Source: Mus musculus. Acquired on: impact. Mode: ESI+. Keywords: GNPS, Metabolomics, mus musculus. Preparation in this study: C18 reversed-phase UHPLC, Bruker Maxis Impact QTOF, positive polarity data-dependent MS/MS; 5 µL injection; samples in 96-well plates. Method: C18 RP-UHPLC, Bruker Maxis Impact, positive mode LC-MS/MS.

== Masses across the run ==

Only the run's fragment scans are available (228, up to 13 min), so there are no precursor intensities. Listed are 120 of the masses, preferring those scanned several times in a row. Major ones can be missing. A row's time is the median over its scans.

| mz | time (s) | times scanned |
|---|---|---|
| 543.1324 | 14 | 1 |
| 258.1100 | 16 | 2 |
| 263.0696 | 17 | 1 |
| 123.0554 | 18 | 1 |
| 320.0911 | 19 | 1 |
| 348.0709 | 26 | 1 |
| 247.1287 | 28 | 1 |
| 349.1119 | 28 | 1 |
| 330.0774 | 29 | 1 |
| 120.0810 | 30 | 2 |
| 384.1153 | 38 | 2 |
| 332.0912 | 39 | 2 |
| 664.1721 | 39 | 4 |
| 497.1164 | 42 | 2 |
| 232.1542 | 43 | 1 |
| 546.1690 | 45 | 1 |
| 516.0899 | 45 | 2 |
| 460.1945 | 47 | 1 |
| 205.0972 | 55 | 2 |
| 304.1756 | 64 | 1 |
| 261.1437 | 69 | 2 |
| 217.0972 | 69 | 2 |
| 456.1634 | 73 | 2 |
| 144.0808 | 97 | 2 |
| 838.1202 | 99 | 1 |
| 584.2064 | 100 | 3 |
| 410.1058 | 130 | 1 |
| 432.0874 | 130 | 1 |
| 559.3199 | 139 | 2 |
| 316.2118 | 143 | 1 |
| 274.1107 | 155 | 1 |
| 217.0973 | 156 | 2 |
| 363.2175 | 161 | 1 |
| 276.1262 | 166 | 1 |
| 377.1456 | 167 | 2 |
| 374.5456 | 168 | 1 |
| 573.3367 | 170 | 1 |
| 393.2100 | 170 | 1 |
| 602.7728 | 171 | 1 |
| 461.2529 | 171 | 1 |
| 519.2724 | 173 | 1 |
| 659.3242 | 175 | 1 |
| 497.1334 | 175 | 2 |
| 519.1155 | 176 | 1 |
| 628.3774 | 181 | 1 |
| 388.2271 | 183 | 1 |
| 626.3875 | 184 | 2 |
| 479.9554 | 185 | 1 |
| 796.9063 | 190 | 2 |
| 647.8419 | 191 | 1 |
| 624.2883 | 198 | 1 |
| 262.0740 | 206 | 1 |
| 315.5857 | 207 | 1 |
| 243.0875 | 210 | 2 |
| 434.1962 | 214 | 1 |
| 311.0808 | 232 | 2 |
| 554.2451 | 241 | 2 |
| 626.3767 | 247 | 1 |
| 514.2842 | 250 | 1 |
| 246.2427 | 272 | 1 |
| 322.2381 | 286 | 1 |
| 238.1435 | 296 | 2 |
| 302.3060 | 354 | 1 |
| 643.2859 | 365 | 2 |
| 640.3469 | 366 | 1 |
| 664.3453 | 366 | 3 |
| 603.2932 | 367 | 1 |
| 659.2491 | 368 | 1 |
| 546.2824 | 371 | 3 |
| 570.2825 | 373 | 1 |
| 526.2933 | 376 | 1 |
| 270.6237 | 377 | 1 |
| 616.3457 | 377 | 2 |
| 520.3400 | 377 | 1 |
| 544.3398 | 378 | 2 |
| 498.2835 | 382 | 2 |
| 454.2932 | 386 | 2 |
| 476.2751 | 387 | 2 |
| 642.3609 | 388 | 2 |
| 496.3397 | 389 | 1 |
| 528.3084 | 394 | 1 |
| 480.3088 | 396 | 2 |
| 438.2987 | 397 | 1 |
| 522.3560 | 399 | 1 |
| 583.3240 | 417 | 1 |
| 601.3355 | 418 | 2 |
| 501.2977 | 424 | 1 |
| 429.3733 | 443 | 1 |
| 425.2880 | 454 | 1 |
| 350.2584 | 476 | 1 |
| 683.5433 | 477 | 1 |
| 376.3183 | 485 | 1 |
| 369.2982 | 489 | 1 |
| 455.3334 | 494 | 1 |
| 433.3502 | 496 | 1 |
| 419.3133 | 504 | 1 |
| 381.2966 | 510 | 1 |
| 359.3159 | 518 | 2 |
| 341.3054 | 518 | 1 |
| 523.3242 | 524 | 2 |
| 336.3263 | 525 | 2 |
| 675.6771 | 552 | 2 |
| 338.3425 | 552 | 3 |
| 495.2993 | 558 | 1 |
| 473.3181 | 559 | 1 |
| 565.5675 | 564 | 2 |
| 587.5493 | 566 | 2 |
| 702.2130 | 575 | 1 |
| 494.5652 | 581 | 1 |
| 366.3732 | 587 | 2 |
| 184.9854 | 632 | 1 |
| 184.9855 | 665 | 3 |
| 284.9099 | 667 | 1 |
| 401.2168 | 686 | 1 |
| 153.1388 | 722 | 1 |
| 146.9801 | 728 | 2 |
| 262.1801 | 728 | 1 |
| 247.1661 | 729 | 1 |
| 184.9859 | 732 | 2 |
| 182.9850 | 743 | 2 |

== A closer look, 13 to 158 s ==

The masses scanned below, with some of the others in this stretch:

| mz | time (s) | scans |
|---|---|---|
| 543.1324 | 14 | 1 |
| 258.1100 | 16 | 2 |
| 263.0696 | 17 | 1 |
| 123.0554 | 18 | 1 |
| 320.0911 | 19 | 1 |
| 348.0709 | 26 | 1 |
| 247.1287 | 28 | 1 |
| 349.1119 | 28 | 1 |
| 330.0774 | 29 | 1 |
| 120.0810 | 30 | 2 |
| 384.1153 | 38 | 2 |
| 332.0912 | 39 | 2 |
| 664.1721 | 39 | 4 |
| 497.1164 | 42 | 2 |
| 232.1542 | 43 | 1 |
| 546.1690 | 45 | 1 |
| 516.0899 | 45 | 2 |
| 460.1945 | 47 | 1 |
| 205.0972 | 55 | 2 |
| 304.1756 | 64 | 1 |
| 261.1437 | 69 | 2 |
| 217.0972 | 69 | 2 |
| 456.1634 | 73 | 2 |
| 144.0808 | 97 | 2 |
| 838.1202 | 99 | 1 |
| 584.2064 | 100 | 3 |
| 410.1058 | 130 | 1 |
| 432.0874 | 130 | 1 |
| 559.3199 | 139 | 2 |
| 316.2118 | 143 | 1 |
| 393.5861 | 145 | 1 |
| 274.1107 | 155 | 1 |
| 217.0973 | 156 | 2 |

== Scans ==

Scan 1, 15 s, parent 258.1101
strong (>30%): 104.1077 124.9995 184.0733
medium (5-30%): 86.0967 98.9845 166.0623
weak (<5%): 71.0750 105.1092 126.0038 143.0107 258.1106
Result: Glycero-3-phosphocholine, C8H20NO6P, [M+H]+, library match (level 2). SMILES C[N+](C)(C)CCOP(=O)([O-])OCC(O)CO

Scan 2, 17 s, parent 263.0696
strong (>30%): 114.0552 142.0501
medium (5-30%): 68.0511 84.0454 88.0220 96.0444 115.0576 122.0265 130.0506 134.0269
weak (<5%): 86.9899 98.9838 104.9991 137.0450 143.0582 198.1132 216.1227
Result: C9H15N2O5S+; most likely C9H14N2O5S as [M+H]+. No structure assigned. Confidence 0.97.

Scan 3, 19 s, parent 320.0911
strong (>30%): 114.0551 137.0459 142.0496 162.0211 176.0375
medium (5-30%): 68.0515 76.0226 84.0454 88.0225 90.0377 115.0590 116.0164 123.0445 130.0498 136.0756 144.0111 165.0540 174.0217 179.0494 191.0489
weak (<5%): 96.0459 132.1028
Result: Assigned product ions: 176.0375 C6H10NO3S+, 142.0496 C6H8NO3+, 114.0551 C5H8NO2+. Ion formula probably C11H18N3O6S+. Confidence 0.75.
Structure candidates for C11H17N3O6S [M+H]+, most likely first:
NC(CSCN1C(=O)CCC1C(=O)O)C(=O)NCC(=O)O: 0.15
other: 0.85

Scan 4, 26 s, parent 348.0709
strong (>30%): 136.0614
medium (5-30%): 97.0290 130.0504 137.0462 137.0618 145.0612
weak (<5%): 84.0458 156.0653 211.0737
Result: Likely adenosine 5'-monophosphate, Nc1ncnc2c1ncn2C1OC(COP(=O)(O)O)C(O)C1O or a close isomer (C10H14N5O7P, [M+H]+). Confidence 0.82.
Structure candidates for C10H14N5O7P [M+H]+, most likely first:
adenosine 5'-monophosphate, Nc1ncnc2c1ncn2C1OC(COP(=O)(O)O)C(O)C1O: 0.44
7-(5-O-phosphono-ribofuranosyl)-7H-purin-2-amine, N=c1nc2ncn(C3OC(COP(=O)(O)O)C(O)C3O)c2c[nH]1: 0.12
3'-AMP, Nc1ncnc2c1ncn2C1OC(CO)C(OP(=O)(O)O)C1O: 0.09
2'-Adenylic acid, Nc1ncnc2c1ncn2C1OC(CO)C(O)C1OP(=O)(O)O: 0.09
Nc1ncnc2c1ncn2C1(O)OCC(OCP(=O)(O)O)C1O: 0.04
other: 0.22

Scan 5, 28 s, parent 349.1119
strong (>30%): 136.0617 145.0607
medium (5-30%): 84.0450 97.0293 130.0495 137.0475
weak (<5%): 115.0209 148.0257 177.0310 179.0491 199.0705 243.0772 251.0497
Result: By mass alone: 145.0607 C5H9N2O3+, 136.0617 C5H6N5+, 130.0495 C5H8NO3+, 84.0450 C4H6NO+.

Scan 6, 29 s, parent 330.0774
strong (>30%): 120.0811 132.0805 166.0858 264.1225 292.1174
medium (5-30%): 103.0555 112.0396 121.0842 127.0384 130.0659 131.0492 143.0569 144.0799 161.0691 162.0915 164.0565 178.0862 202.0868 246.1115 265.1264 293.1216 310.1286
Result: By mass alone: 132.0805 C9H10N+, 130.0659 C9H8N+, 120.0811 C8H10N+, 112.0396 C5H6NO2+.

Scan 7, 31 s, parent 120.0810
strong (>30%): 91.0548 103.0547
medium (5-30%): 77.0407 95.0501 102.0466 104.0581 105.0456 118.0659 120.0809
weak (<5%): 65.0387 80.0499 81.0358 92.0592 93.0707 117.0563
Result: Fragments: 103.0547 C8H7+, 91.0548 C7H7+. The ion is C8H10N+. Confidence 1.00.

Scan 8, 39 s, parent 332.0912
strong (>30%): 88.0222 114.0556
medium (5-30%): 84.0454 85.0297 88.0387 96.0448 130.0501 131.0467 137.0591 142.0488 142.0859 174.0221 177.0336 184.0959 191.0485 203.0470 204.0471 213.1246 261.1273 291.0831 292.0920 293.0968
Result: C12H18N3O6S+; most likely C12H17N3O6S as [M+H]+. No structure assigned. This scan alone may not settle the call. Confidence 0.75.

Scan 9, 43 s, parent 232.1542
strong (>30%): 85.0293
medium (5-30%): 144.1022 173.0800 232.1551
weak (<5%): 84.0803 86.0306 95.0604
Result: Fragment formulas: 144.1022 C7H14NO2+, 85.0293 C4H5O2+. Level 3: CAR 4:0 | C11H21NO4 | [M+H]+. Branching and the place of the chain on the backbone are not determined.

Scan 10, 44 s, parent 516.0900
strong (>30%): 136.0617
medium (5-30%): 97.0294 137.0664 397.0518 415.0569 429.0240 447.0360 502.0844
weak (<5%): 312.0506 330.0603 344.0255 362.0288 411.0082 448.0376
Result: [M+H]+ of C14H23N5O12P2; best candidate, uncertain: CC(O)C(O)COP(=O)(O)OP(=O)(O)OCC1OC(n2cnc3c(N)ncnc32)C(O)C1O. Confidence 0.50.
Structure candidates for C14H23N5O12P2 [M+H]+, most likely first:
CC(O)C(O)COP(=O)(O)OP(=O)(O)OCC1OC(n2cnc3c(N)ncnc32)C(O)C1O: 0.50
other: 0.50

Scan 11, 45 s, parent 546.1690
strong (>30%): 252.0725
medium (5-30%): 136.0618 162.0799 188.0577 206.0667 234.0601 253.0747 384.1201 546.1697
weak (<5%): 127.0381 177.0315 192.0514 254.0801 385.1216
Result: Peaks explained: 384.1201 C19H18N3O6+, 136.0618 C5H6N5+. C20H28N5O13+; most likely C20H27N5O13 as [M+H]+. No structure assigned. Confidence 0.91. Class: Purine nucleosides.
Structure candidates for C20H27N5O13 [M+H]+, most likely first:
O=C(O)CC(Nc1ncnc2c1ncn2C1OC(COC2OC(CO)C(O)C(O)C2O)C(O)C1O)C(=O)O (in silico): 0.14
O=C(O)CC(Nc1ncnc2c1ncn2C1OC(CO)C(OC2OC(CO)C(O)C(O)C2O)C1O)C(=O)O (in silico): 0.03
other: 0.83

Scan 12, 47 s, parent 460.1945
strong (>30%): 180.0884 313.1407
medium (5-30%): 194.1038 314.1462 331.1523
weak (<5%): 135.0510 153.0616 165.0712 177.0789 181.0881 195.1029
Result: [M+H]+ of C20H25N7O6: 5-methyltetrahydrofolic acid, CN1c2c(nc(N)[nH]c2=O)NCC1CNc1ccc(C(=O)NC(CCC(=O)O)C(=O)O)cc1. Confidence 0.93.
Structure candidates for C20H25N7O6 [M+H]+, most likely first:
5-methyltetrahydrofolic acid, CN1c2c(nc(N)[nH]c2=O)NCC1CNc1ccc(C(=O)NC(CCC(=O)O)C(=O)O)cc1: 0.93
other: 0.07

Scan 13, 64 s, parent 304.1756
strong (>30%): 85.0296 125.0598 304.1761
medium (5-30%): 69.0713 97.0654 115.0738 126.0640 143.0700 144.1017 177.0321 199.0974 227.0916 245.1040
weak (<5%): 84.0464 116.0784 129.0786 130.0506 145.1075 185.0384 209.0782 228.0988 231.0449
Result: Level 3: CAR 7:1;O2 | C14H25NO6 | [M+H]+. The places of the oxygens and of any double bond are not determined.

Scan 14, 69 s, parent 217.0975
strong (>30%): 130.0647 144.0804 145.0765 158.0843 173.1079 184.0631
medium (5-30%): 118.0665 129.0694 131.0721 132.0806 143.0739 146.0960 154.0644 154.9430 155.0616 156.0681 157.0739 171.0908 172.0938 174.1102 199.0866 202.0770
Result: C12H13N2O2+; most likely C12H12N2O2 as [M+H]+. No structure assigned. Confidence 0.85.

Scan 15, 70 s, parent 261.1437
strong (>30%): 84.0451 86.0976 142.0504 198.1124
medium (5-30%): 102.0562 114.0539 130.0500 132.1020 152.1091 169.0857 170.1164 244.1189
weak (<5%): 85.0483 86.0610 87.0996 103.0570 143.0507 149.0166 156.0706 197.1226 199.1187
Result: gamma-Glutamylleucine, CC(C)CC(NC(=O)CCC(N)C(=O)O)C(=O)O or a close isomer (C11H20N2O5, [M+H]+). Confidence 0.91. Class: Carboxylic acids and derivatives.
Structure candidates for C11H20N2O5 [M+H]+, most likely first:
gamma-Glutamylleucine, CC(C)CC(NC(=O)CCC(N)C(=O)O)C(=O)O: 0.48
gamma-Glu-Ile, CCC(C)C(NC(=O)CCC(N)C(=O)O)C(=O)O: 0.05
CC(C)CC(NC(CCC(N)=O)C(=O)O)C(=O)O: 0.04
Glu-Leu, CC(C)CC(NC(=O)C(N)CCC(=O)O)C(=O)O: 0.03
other: 0.40

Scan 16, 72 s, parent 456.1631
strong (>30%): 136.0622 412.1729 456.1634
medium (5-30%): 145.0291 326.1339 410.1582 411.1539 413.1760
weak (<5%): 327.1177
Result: Assigned product ions: 412.1729 C19H22N7O4+, 410.1582 C19H20N7O4+, 145.0291 C9H5O2+, 136.0622 C5H6N5+. C20H22N7O6+; most likely C20H21N7O6 as [M+H]+. No structure assigned. Confidence 0.84. Class: Carboxylic acids and derivatives.

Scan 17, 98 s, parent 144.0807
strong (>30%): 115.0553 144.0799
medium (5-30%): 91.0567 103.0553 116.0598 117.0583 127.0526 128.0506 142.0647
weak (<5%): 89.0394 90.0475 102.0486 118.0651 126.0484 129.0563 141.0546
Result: The ion is C10H10N+. May be an in-source fragment. Confidence 0.94.

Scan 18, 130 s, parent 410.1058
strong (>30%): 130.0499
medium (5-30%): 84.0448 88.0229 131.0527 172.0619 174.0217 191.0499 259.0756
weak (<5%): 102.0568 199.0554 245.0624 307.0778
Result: C14H24N3O7S2+; most likely C14H23N3O7S2 as [M+H]+. No structure assigned. Confidence 0.96.
Structure candidates for C14H23N3O7S2 [M+H]+, most likely first:
CSCSCC(NC(=O)CCC(NC(C)=O)C(=O)O)C(=O)NCC(=O)O (in silico): 0.21
CSCSCC(NC(=O)C(CCC(=O)O)NC(C)=O)C(=O)NCC(=O)O: 0.08
other: 0.71

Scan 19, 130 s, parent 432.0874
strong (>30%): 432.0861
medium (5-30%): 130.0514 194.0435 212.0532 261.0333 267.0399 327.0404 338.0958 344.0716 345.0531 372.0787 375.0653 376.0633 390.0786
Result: Comes out with scan 18, and together they fit one molecule, C14H23N3O7S2, as [M+H]+ there and [M+Na]+ here. The ion is then C14H23N3NaO7S2+.
Structure candidates for C14H23N3O7S2 [M+Na]+, most likely first:
CCSSCC(NC(=O)CCC(NC(C)=O)C(=O)O)C(=O)NCC(=O)O (in silico): 0.20
other: 0.80

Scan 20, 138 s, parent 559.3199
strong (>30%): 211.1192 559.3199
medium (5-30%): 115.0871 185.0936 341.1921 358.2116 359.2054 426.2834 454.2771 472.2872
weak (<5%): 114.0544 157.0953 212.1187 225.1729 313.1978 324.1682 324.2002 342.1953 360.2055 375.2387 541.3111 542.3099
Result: C23H43N8O8+; most likely C23H42N8O8 as [M+H]+. No structure assigned. Confidence 0.73.

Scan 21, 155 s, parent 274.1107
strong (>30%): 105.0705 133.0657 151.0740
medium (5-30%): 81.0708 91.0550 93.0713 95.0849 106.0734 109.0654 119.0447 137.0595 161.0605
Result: Ion formula probably C12H20NO4S+. This scan alone may not settle the call. Confidence 0.79.

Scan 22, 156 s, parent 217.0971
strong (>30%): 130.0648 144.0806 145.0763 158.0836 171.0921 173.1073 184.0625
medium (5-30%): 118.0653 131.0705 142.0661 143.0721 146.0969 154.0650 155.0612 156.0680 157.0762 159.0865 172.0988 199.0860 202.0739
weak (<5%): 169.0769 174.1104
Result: C12H13N2O2+; most likely C12H12N2O2 as [M+H]+. No structure assigned. Confidence 0.85.

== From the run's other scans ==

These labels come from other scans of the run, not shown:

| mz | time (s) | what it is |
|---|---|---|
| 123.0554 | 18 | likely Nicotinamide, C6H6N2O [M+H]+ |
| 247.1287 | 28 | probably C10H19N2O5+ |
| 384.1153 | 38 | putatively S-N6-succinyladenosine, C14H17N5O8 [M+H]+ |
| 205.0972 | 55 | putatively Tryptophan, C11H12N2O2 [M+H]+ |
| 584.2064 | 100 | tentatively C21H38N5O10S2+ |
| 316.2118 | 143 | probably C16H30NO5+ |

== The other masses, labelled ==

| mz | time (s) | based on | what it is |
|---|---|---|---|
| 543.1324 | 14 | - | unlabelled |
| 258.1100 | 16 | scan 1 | putatively Glycero-3-phosphocholine, C8H20NO6P [M+H]+ |
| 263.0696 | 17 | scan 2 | probably C9H14N2O5S [M+H]+ |
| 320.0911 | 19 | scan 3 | tentatively C11H18N3O6S+ |
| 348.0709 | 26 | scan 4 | likely adenosine 5'-monophosphate or an isomer, C10H14N5O7P [M+H]+ |
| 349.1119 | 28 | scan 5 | unlabelled |
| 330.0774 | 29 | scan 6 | unlabelled |
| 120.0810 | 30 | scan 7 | C8H10N+ |
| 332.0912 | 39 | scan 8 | probably C12H17N3O6S [M+H]+ |
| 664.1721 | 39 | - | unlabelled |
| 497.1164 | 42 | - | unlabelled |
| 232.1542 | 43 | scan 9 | CAR 4:0, C11H21NO4 [M+H]+ |
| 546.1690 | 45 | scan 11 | probably C20H27N5O13 [M+H]+ |
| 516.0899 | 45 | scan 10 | tentatively CC(O)C(O)COP(=O)(O)OP(=O)(O)OCC1OC(n2cnc3c(N)ncnc32)C(O)C1O, C14H23N5O12P2 [M+H]+ |
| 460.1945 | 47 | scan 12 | 5-methyltetrahydrofolic acid, C20H25N7O6 [M+H]+ |
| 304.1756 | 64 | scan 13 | CAR 7:1;O2, C14H25NO6 [M+H]+ |
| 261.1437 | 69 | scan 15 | gamma-Glutamylleucine or an isomer, C11H20N2O5 [M+H]+ |
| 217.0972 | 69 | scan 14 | probably C12H12N2O2 [M+H]+ |
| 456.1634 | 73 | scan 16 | probably C20H21N7O6 [M+H]+ |
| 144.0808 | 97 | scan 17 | probably C10H10N+ |
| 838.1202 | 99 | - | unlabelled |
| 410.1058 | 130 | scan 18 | probably C14H23N3O7S2 [M+H]+ |
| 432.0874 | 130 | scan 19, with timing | probably [M+Na]+ of the molecule that gives 410.1058 (C14H23N3O7S2) |
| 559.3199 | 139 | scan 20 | probably C23H42N8O8 [M+H]+ |
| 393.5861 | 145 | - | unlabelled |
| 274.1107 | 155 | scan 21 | tentatively C12H20NO4S+ |
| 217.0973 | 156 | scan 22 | probably C12H12N2O2 [M+H]+ |

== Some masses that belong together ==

- At 130 s, 2 masses probably come from one molecule, C14H23N3O7S2: 410.1058 [M+H]+ and 432.0874 [M+Na]+.